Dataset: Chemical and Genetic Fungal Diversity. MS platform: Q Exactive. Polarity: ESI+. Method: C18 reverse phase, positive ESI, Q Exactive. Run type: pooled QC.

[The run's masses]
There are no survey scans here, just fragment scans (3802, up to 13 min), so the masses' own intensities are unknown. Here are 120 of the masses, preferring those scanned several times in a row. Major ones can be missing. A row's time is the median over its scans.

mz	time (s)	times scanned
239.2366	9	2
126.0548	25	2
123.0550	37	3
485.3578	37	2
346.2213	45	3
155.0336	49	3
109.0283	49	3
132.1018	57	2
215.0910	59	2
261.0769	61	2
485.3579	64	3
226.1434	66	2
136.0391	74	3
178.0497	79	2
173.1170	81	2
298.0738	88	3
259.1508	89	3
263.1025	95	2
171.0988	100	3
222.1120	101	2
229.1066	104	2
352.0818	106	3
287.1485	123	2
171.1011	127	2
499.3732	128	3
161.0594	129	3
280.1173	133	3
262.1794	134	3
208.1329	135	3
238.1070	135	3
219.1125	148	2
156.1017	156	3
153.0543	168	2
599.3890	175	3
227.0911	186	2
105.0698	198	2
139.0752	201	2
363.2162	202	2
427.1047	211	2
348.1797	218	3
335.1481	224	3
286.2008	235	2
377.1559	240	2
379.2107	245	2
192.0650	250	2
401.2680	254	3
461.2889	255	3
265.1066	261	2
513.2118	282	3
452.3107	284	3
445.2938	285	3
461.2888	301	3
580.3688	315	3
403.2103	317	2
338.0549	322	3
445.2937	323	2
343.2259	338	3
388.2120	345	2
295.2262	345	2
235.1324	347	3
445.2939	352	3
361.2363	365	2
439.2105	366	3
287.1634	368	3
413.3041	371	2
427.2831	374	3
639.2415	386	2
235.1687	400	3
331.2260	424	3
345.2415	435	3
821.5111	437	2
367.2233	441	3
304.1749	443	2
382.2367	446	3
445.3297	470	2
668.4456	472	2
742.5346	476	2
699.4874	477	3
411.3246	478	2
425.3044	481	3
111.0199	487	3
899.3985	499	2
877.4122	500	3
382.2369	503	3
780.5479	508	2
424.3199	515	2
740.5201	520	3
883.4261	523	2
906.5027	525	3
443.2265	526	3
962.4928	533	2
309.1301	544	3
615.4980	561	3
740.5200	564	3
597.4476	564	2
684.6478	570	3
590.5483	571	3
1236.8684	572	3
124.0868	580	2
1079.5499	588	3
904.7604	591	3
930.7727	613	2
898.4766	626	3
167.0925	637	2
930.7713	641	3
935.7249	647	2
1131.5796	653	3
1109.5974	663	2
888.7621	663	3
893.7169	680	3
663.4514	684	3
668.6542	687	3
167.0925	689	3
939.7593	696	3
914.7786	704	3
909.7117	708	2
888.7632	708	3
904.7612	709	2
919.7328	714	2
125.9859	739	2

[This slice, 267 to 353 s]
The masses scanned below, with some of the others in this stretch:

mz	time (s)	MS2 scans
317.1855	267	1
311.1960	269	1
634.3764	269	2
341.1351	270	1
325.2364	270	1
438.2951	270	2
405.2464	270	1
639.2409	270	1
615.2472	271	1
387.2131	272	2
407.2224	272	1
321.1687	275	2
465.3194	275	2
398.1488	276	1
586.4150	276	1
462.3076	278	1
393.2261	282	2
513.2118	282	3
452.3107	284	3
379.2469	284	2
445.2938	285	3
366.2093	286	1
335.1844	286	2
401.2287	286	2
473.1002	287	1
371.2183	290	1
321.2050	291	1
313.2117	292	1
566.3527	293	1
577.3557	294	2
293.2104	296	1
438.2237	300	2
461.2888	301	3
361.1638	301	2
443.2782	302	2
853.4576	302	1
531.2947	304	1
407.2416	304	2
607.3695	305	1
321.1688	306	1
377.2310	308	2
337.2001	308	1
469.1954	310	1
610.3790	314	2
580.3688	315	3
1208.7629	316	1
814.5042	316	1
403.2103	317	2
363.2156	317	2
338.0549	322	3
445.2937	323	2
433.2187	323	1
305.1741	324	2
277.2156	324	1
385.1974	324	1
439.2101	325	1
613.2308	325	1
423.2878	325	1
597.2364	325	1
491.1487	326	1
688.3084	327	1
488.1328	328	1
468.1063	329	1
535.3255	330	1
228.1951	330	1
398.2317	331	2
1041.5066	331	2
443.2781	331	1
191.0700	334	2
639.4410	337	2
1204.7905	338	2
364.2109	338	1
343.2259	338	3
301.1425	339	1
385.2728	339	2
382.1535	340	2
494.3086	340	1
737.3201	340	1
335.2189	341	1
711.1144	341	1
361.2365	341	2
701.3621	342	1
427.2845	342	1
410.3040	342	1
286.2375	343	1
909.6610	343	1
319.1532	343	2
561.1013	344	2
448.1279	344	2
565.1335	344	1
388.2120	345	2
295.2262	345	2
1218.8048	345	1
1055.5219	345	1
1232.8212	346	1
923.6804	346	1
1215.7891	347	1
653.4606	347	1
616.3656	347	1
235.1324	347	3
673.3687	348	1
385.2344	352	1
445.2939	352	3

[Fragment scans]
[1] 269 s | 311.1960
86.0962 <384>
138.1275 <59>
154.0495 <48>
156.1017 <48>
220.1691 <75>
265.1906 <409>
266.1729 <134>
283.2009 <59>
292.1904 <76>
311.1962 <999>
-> Composition C16H27N2O4+; not identified further.
Assigned peaks:
m/z 86.0962 C5H12N+
m/z 138.1275 C9H16N+ (C7H11NO4 lost)
m/z 154.0495 C7H8NO3+ (C9H19NO lost)
m/z 156.1017 C8H14NO2+ (C8H13NO2 lost)
m/z 220.1691 C14H22NO+ (C2H5NO3 lost)
m/z 265.1906 C15H25N2O2+ (CH2O2 lost)
m/z 283.2009 C15H27N2O3+ (CO lost)
m/z 311.1962 C16H27N2O4+ precursor

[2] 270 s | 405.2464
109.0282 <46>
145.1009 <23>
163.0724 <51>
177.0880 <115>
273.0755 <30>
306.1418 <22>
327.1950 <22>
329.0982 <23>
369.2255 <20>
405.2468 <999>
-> Likely formula C19H34N4O4 ([M+Na]+, ion C19H34N4NaO4+). Likely class: Carboxylic acids and derivatives. This ion alone may not settle the call.
Assigned peaks:
m/z 109.0282 C6H5O2+
m/z 145.1009 C11H13+
m/z 163.0724 C8H12NaO2+
m/z 177.0880 C9H14NaO2+
m/z 306.1418 C13H21N3NaO4+ (C6H13N lost)
m/z 405.2468 C19H34N4NaO4+ precursor

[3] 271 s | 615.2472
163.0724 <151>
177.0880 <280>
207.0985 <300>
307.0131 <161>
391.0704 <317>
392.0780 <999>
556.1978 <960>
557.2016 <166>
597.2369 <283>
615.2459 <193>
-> Formula C36H33F3N2O4 ([M+H]+), rings plus double bonds: 20. No structure assigned.
Assigned peaks:
m/z 163.0724 C8H10F3+
m/z 177.0880 C9H12F3+
m/z 556.1978 C33H27F3N2O3+•
m/z 597.2369 C36H32F3N2O3+ (H2O lost)
m/z 615.2459 C36H34F3N2O4+ precursor

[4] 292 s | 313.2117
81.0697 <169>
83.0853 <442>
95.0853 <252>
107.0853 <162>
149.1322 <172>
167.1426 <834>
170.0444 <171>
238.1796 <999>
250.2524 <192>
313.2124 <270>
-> Best ion formula, uncertain: C16H29N2O4+. This ion alone may not settle the call.
Assigned peaks:
m/z 81.0697 C6H9+
m/z 83.0853 C6H11+
m/z 95.0853 C7H11+
m/z 107.0853 C8H11+
m/z 149.1322 C11H17+ (C5H12N2O4 lost)
m/z 167.1426 C11H19O+ (C5H10N2O3 lost)
m/z 170.0444 C7H8NO4+ (C9H21N lost)
m/z 238.1796 C14H24NO2+ (C2H5NO2 lost)
m/z 313.2124 C16H29N2O4+ precursor

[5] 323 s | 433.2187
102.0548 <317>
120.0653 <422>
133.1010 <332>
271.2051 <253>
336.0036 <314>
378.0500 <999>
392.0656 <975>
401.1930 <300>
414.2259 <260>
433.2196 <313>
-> Losses from the precursor: CH4O to 401.1930. Small ions: 133.1010 C10H13+, 120.0653 C4H10NO3+, 102.0548 C4H8NO2+. Formula: undetermined. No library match.

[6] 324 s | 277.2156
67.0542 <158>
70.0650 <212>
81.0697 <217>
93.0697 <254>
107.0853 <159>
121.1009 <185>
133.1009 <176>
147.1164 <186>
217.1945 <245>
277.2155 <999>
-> Losses from the precursor: C2H4O2 to 217.1945. Small ions: 147.1164 C11H15+, 133.1009 C10H13+, 121.1009 C9H13+, 107.0853 C8H11+, 93.0697 C7H9+, 81.0697 C6H9+, 70.0650 C4H8N+, 67.0542 C5H7+. Formula: undetermined. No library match.

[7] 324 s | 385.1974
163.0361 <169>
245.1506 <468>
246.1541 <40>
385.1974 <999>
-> Likely formula C21H30O5 ([M+Na]+, ion C21H30NaO5+).
Candidates for C21H30O5 [M+Na]+, with the chance of each:
6% Talarolutin A, CC1CC(=O)C2=C(O1)OC1(C)CCC3C(C)(C)C(O)CC(=O)C3(C)C1C2
4% CC1CC(=O)C2=C(O1)OC1(C)CCC3(O)C(C)(C)CCC(=O)C3(C)C1C2
90% something else
Assigned peaks:
m/z 163.0361 C7H8NaO3+
m/z 245.1506 C14H22NaO2+ (C7H8O3 lost)
m/z 385.1974 C21H30NaO5+ precursor

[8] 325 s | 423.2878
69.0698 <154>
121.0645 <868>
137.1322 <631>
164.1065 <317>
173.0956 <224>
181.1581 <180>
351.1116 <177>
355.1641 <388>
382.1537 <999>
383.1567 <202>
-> Best ion formula, uncertain: C28H39O3+. This scan alone may not settle the call.
Assigned peaks:
m/z 69.0698 C5H9+
m/z 121.0645 C8H9O+
m/z 137.1322 C10H17+
m/z 173.0956 C12H13O+
m/z 181.1581 C12H21O+

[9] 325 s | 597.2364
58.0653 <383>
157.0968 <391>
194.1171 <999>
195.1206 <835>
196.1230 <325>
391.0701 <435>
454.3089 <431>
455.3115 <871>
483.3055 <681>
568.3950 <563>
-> Small ions: 157.0968 C7H13N2O2+, 58.0653 C3H8N+. Formula: undetermined. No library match.

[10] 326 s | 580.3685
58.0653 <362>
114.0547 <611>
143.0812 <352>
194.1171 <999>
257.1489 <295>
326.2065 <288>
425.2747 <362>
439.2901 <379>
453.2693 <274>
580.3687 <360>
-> [M+H]+ of C29H49N5O7; a weak lead is CCC(C)C1NC(=O)C2CCCN2C(=O)C(C(C)C)OC(=O)CCNC(=O)C(C)N(C)C(=O)C(C(C)C)N(C)C1=O or something close to it. Likely class: Peptidomimetics.
Assigned peaks:
m/z 58.0653 C3H8N+
m/z 114.0547 C5H8NO2+
m/z 143.0812 C6H11N2O2+
m/z 194.1171 C11H16NO2+
m/z 257.1489 C12H21N2O4+
m/z 326.2065 C16H28N3O4+
m/z 425.2747 C21H37N4O5+ (C8H13NO2 lost)
m/z 439.2901 C22H39N4O5+ (C7H11NO2 lost)
m/z 453.2693 C22H37N4O6+ (C7H13NO lost)
m/z 580.3687 C29H50N5O7+ precursor

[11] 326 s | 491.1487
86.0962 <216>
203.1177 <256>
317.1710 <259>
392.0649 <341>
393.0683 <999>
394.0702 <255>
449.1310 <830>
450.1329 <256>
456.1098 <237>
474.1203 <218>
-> Likely metal adduct ion.

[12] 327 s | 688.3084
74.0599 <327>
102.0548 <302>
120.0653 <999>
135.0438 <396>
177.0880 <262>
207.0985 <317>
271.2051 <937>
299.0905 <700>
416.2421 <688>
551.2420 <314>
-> Small ions: 120.0653 C4H10NO3+, 102.0548 C4H8NO2+, 74.0599 C3H8NO+. Formula candidates: C37H47NNaO10+, score 0.43. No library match.

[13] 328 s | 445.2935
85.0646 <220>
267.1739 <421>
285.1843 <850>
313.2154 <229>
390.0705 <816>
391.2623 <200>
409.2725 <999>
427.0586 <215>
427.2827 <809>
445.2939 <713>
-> Likely formula C27H40O5 ([M+H]+, ion C27H41O5+).
Assigned peaks:
m/z 85.0646 C5H9O+
m/z 267.1739 C19H23O+ (C8H18O4 lost)
m/z 285.1843 C19H25O2+ (C8H16O3 lost)
m/z 313.2154 C21H29O2+ (C6H12O3 lost)
m/z 391.2623 C27H35O2+ (3 H2O lost)
m/z 409.2725 C27H37O3+ (2 H2O lost)
m/z 427.2827 C27H39O4+ (H2O lost)
m/z 445.2939 C27H41O5+ precursor

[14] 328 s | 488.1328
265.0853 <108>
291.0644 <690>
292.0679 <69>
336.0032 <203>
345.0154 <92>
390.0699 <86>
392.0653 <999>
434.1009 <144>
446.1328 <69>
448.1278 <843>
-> Likely formula C27H21NO8 ([M+H]+, ion C27H22NO8+).

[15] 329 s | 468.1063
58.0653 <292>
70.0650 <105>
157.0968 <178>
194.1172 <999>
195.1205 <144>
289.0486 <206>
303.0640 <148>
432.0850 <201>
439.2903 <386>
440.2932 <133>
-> Best ion formula, uncertain: C27H18NO7+. This scan alone may not settle the call.

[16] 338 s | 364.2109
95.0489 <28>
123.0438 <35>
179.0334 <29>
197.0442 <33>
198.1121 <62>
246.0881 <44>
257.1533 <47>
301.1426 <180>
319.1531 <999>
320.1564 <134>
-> Best ion formula, uncertain: C20H30NO5+.
Assigned peaks:
m/z 198.1121 C10H16NO3+ (C10H14O2 lost)
m/z 257.1533 C17H21O2+ (C3H9NO3 lost)
m/z 301.1426 C18H21O4+
m/z 319.1531 C18H23O5+ (C2H7N lost)

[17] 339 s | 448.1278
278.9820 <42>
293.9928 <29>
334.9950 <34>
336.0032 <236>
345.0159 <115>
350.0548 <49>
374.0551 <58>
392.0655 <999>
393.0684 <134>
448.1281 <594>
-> Likely metal adduct ion.

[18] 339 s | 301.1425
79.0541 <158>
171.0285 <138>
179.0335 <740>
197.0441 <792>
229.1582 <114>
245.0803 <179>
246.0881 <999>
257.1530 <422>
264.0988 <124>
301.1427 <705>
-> Best ion formula, uncertain: C18H21O4+.
Assigned peaks:
m/z 79.0541 C6H7+
m/z 179.0335 C9H7O4+ (C9H14 lost)
m/z 229.1582 C16H21O+ (C2O3 lost)
m/z 245.0803 C14H13O4+ (C4H8 lost)
m/z 246.0881 C14H14O4+•
m/z 257.1530 C17H21O2+ (CO2 lost)
m/z 301.1427 C18H21O4+ precursor

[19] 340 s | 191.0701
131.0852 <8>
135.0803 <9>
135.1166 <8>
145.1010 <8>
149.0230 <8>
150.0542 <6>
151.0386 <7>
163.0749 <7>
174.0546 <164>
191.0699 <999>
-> Best ion formula, uncertain: C11H11O3+. This scan alone may not settle the call.

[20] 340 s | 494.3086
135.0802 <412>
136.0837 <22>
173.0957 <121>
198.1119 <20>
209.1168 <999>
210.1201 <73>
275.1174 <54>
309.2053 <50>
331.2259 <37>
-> Likely CCCCOCCOCC(O)COc1ccc(C(C)(C)c2ccc(OCC(O)CO)cc2)cc1 (C27H40O7, [M+NH4]+). Likely class: Benzene and substituted derivatives.
Candidates for C27H40O7 [M+NH4]+, with the chance of each:
78% CCCCOCCOCC(O)COc1ccc(C(C)(C)c2ccc(OCC(O)CO)cc2)cc1
22% something else
Assigned peaks:
m/z 135.0802 C9H11O+
m/z 173.0957 C12H13O+
m/z 209.1168 C12H17O3+ (piece *C(C)(C)c1ccc(OCC(O)CO)cc1)
m/z 309.2053 C18H29O4+ (C9H15NO3 lost)

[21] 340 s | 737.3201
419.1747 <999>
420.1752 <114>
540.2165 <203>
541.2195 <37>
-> Formula candidates: C38H49N4O9S+, score 0.08. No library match.

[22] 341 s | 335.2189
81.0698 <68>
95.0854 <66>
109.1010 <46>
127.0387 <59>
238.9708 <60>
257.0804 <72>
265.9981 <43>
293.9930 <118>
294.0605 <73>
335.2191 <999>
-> Likely formula C18H32O4 ([M+Na]+, ion C18H32NaO4+).

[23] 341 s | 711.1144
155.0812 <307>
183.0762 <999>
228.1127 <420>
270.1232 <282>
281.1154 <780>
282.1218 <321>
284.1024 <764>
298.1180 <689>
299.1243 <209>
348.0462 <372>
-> Composition C21H29N8O16P2+; not identified further.
Assigned peaks:
m/z 155.0812 C7H11N2O2+
m/z 183.0762 C8H11N2O3+

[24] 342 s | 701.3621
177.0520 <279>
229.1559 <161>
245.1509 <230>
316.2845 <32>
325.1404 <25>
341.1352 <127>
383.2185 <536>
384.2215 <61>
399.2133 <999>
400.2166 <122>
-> Formula: undetermined. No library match.

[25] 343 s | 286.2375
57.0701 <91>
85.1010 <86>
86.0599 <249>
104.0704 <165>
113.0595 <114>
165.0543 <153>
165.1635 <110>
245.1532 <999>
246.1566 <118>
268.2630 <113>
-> Composition C16H32NO3+; not identified further. This scan alone may not settle the call. Some main peaks are unassigned, so the spectrum may be mixed.

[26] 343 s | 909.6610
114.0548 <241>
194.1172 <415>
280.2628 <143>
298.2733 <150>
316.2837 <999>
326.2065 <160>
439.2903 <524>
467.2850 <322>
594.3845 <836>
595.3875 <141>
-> Small ions: 114.0548 C5H8NO2+. Formula: undetermined. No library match.

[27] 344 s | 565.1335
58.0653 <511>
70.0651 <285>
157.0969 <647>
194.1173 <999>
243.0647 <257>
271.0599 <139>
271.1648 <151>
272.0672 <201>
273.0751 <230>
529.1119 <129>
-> Losses from the precursor: 2 H2O to 529.1119. Formula candidates: C17H29N2O19+, score 0.53. The first would be C17H28N2O19 as [M+H]+. Assuming C17H29N2O19+: fragments: 529.1119 C17H25N2O17+, 273.0751 C15H13O5+, 271.0599 C15H11O5+, 243.0647 C14H11O4+, 194.1173 C11H16NO2+, 157.0969 C7H13N2O2+, 70.0651 C4H8N+, 58.0653 C3H8N+. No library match.

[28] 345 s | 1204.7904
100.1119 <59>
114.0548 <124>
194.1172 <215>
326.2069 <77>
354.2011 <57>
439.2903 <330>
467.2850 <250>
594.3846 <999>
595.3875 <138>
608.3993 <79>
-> Best ion formula, uncertain: C60H106N11O14+. This ion alone may not settle the call. Some main peaks are unassigned, so the spectrum may be mixed.

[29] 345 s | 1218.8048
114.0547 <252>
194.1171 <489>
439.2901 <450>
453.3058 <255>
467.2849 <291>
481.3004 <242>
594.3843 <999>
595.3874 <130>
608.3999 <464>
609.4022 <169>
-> Small ions: 114.0547 C5H8NO2+. Formula: undetermined. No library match.

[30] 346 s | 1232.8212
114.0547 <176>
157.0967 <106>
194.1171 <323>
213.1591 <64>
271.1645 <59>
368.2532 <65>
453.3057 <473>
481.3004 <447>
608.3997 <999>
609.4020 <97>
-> Likely formula C31H53N5O7 ([2M+NH4]+, ion C62H110N11O14+). Likely class: Peptidomimetics. This ion alone may not settle the call.
Assigned peaks:
m/z 114.0547 C5H8NO2+
m/z 157.0967 C7H13N2O2+
m/z 194.1171 C11H16NO2+
m/z 213.1591 C11H21N2O2+
m/z 271.1645 C13H23N2O4+
m/z 368.2532 C19H34N3O4+

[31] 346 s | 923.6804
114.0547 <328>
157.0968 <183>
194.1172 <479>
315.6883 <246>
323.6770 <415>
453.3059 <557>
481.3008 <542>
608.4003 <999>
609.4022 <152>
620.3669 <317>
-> Small ions: 157.0968 C7H13N2O2+, 114.0547 C5H8NO2+. Formula: undetermined. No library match.

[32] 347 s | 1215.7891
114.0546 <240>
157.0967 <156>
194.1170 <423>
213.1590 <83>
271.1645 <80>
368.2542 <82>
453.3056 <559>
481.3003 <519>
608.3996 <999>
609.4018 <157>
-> Composition C62H107N10O14+; not identified further. Likely class: Peptidomimetics.
Assigned peaks:
m/z 114.0546 C5H8NO2+
m/z 157.0967 C7H13N2O2+
m/z 194.1170 C11H16NO2+
m/z 213.1590 C11H21N2O2+
m/z 271.1645 C13H23N2O4+

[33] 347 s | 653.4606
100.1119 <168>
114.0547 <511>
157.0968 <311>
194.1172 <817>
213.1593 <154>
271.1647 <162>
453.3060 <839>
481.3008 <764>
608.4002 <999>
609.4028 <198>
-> Best ion formula, uncertain: C33H61N6O7+.
Assigned peaks:
m/z 100.1119 C6H14N+
m/z 114.0547 C5H8NO2+
m/z 157.0968 C7H13N2O2+
m/z 194.1172 C11H16NO2+
m/z 213.1593 C11H21N2O2+
m/z 271.1647 C13H23N2O4+
m/z 453.3060 C23H41N4O5+
m/z 481.3008 C24H41N4O6+ (C9H20N2O lost)
m/z 608.4002 C31H54N5O7+ (C2H7N lost)

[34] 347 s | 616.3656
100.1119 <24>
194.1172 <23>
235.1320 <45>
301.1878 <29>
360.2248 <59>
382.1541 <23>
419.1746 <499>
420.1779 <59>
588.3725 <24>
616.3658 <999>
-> Likely formula C30H51N5O7 ([M+Na]+, ion C30H51N5NaO7+).

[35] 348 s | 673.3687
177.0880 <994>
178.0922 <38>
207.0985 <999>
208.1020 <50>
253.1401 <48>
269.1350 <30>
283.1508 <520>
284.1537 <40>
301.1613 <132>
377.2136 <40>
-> Formula candidates: C39H54NaO8+, score 0.24. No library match.

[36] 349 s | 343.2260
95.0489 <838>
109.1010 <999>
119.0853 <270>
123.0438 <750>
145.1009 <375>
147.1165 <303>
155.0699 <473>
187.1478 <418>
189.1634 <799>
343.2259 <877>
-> Composition C22H31O3+; not identified further.
Assigned peaks:
m/z 95.0489 C6H7O+
m/z 109.1010 C8H13+
m/z 119.0853 C9H11+
m/z 123.0438 C7H7O2+
m/z 145.1009 C11H13+ (C11H18O3 lost)
m/z 147.1165 C11H15+ (C11H16O3 lost)
m/z 155.0699 C8H11O3+ (C14H20 lost)
m/z 187.1478 C14H19+ (C8H12O3 lost)
m/z 189.1634 C14H21+ (C8H10O3 lost)
m/z 343.2259 C22H31O3+ precursor

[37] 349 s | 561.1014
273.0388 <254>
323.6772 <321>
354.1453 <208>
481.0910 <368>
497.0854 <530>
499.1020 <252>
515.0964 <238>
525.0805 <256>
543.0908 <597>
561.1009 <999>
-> Likely formula C29H20O12 ([M+H]+, ion C29H21O12+).
Candidates for C29H20O12 [M+H]+, with the chance of each:
6% Alternarlactone B, COc1cc(O)c2c(c1)C1=CC(=O)C3(O)Oc4c(O)cc5oc(=O)c6c(O)cc(OC)cc6c5c4C3C1(C)OC2=O
4% Verrulactone E, COc1cc(O)c2c(c1)C1=CC(=O)C3(O)c4c(OC)cc(O)c5c(=O)oc6cc(O)c(O)c(c6c45)C3C1(C)OC2=O
90% something else
Assigned peaks:
m/z 273.0388 C14H9O6+
m/z 481.0910 C28H17O8+ (CH4O4 lost)
m/z 497.0854 C28H17O9+ (CH2O2 + H2O lost)
m/z 499.1020 C28H19O9+ (CH2O3 lost)
m/z 515.0964 C28H19O10+ (CH2O2 lost)
m/z 525.0805 C29H17O10+ (2 H2O lost)
m/z 543.0908 C29H19O11+ (H2O lost)
m/z 561.1009 C29H21O12+ precursor

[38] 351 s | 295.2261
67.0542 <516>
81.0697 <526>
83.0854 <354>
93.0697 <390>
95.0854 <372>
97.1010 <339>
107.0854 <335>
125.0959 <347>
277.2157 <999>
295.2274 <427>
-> Composition C18H31O3+; not identified further.
Assigned peaks:
m/z 67.0542 C5H7+
m/z 81.0697 C6H9+
m/z 83.0854 C6H11+
m/z 93.0697 C7H9+
m/z 95.0854 C7H11+
m/z 97.1010 C7H13+ (C11H18O3 lost)
m/z 107.0854 C8H11+ (C10H20O3 lost)
m/z 125.0959 C8H13O+ (C10H18O2 lost)
m/z 277.2157 C18H29O2+ (H2O lost)
m/z 295.2274 C18H31O3+ precursor

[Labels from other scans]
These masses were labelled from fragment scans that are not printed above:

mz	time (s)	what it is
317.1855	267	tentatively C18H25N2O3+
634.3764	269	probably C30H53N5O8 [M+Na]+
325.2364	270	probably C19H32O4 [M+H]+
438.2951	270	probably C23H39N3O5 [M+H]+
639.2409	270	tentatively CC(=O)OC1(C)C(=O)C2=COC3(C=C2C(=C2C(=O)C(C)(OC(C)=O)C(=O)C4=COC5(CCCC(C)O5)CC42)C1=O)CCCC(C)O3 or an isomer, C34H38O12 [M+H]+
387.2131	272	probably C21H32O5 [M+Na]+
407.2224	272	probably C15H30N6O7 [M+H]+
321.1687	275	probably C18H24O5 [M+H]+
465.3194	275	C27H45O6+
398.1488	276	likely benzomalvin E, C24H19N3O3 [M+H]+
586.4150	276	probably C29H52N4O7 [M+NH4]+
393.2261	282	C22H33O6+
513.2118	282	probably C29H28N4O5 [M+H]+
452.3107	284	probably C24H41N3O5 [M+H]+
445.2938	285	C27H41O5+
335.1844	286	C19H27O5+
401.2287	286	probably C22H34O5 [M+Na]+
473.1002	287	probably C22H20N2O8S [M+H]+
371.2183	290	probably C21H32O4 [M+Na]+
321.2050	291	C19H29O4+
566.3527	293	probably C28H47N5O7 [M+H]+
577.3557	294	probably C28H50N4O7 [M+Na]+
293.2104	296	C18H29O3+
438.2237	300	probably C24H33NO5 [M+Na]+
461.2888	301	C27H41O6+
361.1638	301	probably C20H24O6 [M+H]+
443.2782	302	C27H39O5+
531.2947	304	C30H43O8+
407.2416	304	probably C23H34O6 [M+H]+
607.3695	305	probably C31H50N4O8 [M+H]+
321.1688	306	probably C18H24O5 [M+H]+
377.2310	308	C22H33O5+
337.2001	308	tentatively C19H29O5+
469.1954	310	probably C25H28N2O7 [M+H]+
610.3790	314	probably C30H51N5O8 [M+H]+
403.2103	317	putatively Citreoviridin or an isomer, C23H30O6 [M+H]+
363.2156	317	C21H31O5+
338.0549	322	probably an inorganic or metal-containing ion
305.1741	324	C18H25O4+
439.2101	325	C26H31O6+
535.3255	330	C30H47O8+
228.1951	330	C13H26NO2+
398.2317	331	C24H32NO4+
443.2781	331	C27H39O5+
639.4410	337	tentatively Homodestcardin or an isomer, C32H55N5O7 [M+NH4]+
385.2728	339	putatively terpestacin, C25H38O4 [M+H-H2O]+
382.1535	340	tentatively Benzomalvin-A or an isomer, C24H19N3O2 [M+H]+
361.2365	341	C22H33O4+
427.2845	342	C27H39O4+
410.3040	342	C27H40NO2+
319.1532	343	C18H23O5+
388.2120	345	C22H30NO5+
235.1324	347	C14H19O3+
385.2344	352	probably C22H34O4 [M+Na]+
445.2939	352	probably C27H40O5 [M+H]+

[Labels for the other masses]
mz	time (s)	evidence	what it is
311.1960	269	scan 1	C16H27N2O4+
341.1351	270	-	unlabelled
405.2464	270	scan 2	probably C19H34N4O4 [M+Na]+
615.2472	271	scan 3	probably C36H33F3N2O4 [M+H]+
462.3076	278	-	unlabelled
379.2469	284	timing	probably [M+H]+ of the molecule that gives 401.2287 (C22H34O5)
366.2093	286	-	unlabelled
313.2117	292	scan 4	tentatively C16H29N2O4+
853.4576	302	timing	probably [2M+Na]+ of the molecule that gives 438.2237 (C24H33NO5)
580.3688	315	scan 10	tentatively CCC(C)C1NC(=O)C2CCCN2C(=O)C(C(C)C)OC(=O)CCNC(=O)C(C)N(C)C(=O)C(C(C)C)N(C)C1=O or an isomer, C29H49N5O7 [M+H]+
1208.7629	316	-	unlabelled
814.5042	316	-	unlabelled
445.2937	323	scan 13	probably C27H40O5 [M+H]+
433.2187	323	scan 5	unlabelled
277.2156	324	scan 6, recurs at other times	unlabelled (perhaps background, or a peak's tail)
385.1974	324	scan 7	probably C21H30O5 [M+Na]+
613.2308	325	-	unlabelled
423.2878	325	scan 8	tentatively C28H39O3+
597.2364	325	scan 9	unlabelled
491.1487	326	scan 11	probably a metal adduct ion
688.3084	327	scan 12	unlabelled
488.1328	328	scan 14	probably C27H21NO8 [M+H]+
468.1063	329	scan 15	tentatively C27H18NO7+
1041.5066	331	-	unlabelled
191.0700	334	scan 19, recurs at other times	tentatively C11H11O3+ (perhaps background, or a peak's tail)
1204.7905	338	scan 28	tentatively C60H106N11O14+ (the spectrum may be mixed)
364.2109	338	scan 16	tentatively C20H30NO5+
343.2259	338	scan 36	C22H31O3+
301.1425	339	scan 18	tentatively C18H21O4+
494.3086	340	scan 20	likely CCCCOCCOCC(O)COc1ccc(C(C)(C)c2ccc(OCC(O)CO)cc2)cc1, C27H40O7 [M+NH4]+, usually a lab contaminant
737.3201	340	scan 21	unlabelled
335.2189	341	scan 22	probably C18H32O4 [M+Na]+
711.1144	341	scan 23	C21H29N8O16P2+
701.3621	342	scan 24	unlabelled
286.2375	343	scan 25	probably C16H32NO3+ (the spectrum may be mixed)
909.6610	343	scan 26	unlabelled
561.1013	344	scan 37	probably C29H20O12 [M+H]+
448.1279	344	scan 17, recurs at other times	probably a metal adduct ion (perhaps background, or a peak's tail)
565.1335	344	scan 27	unlabelled
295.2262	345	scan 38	C18H31O3+
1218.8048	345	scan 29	unlabelled
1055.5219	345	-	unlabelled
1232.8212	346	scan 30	probably C31H53N5O7 [2M+NH4]+
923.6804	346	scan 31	unlabelled
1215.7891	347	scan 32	C62H107N10O14+
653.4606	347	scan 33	tentatively C33H61N6O7+
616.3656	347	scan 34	probably C30H51N5O7 [M+Na]+
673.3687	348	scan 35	unlabelled

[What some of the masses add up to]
- At 286 s, 2 masses probably come from one molecule, C22H34O5: 401.2287 [M+Na]+ and 379.2469 [M+H]+.
- At 300 s, 2 masses probably come from one molecule, C24H33NO5: 438.2237 [M+Na]+ and 853.4576 [2M+Na]+.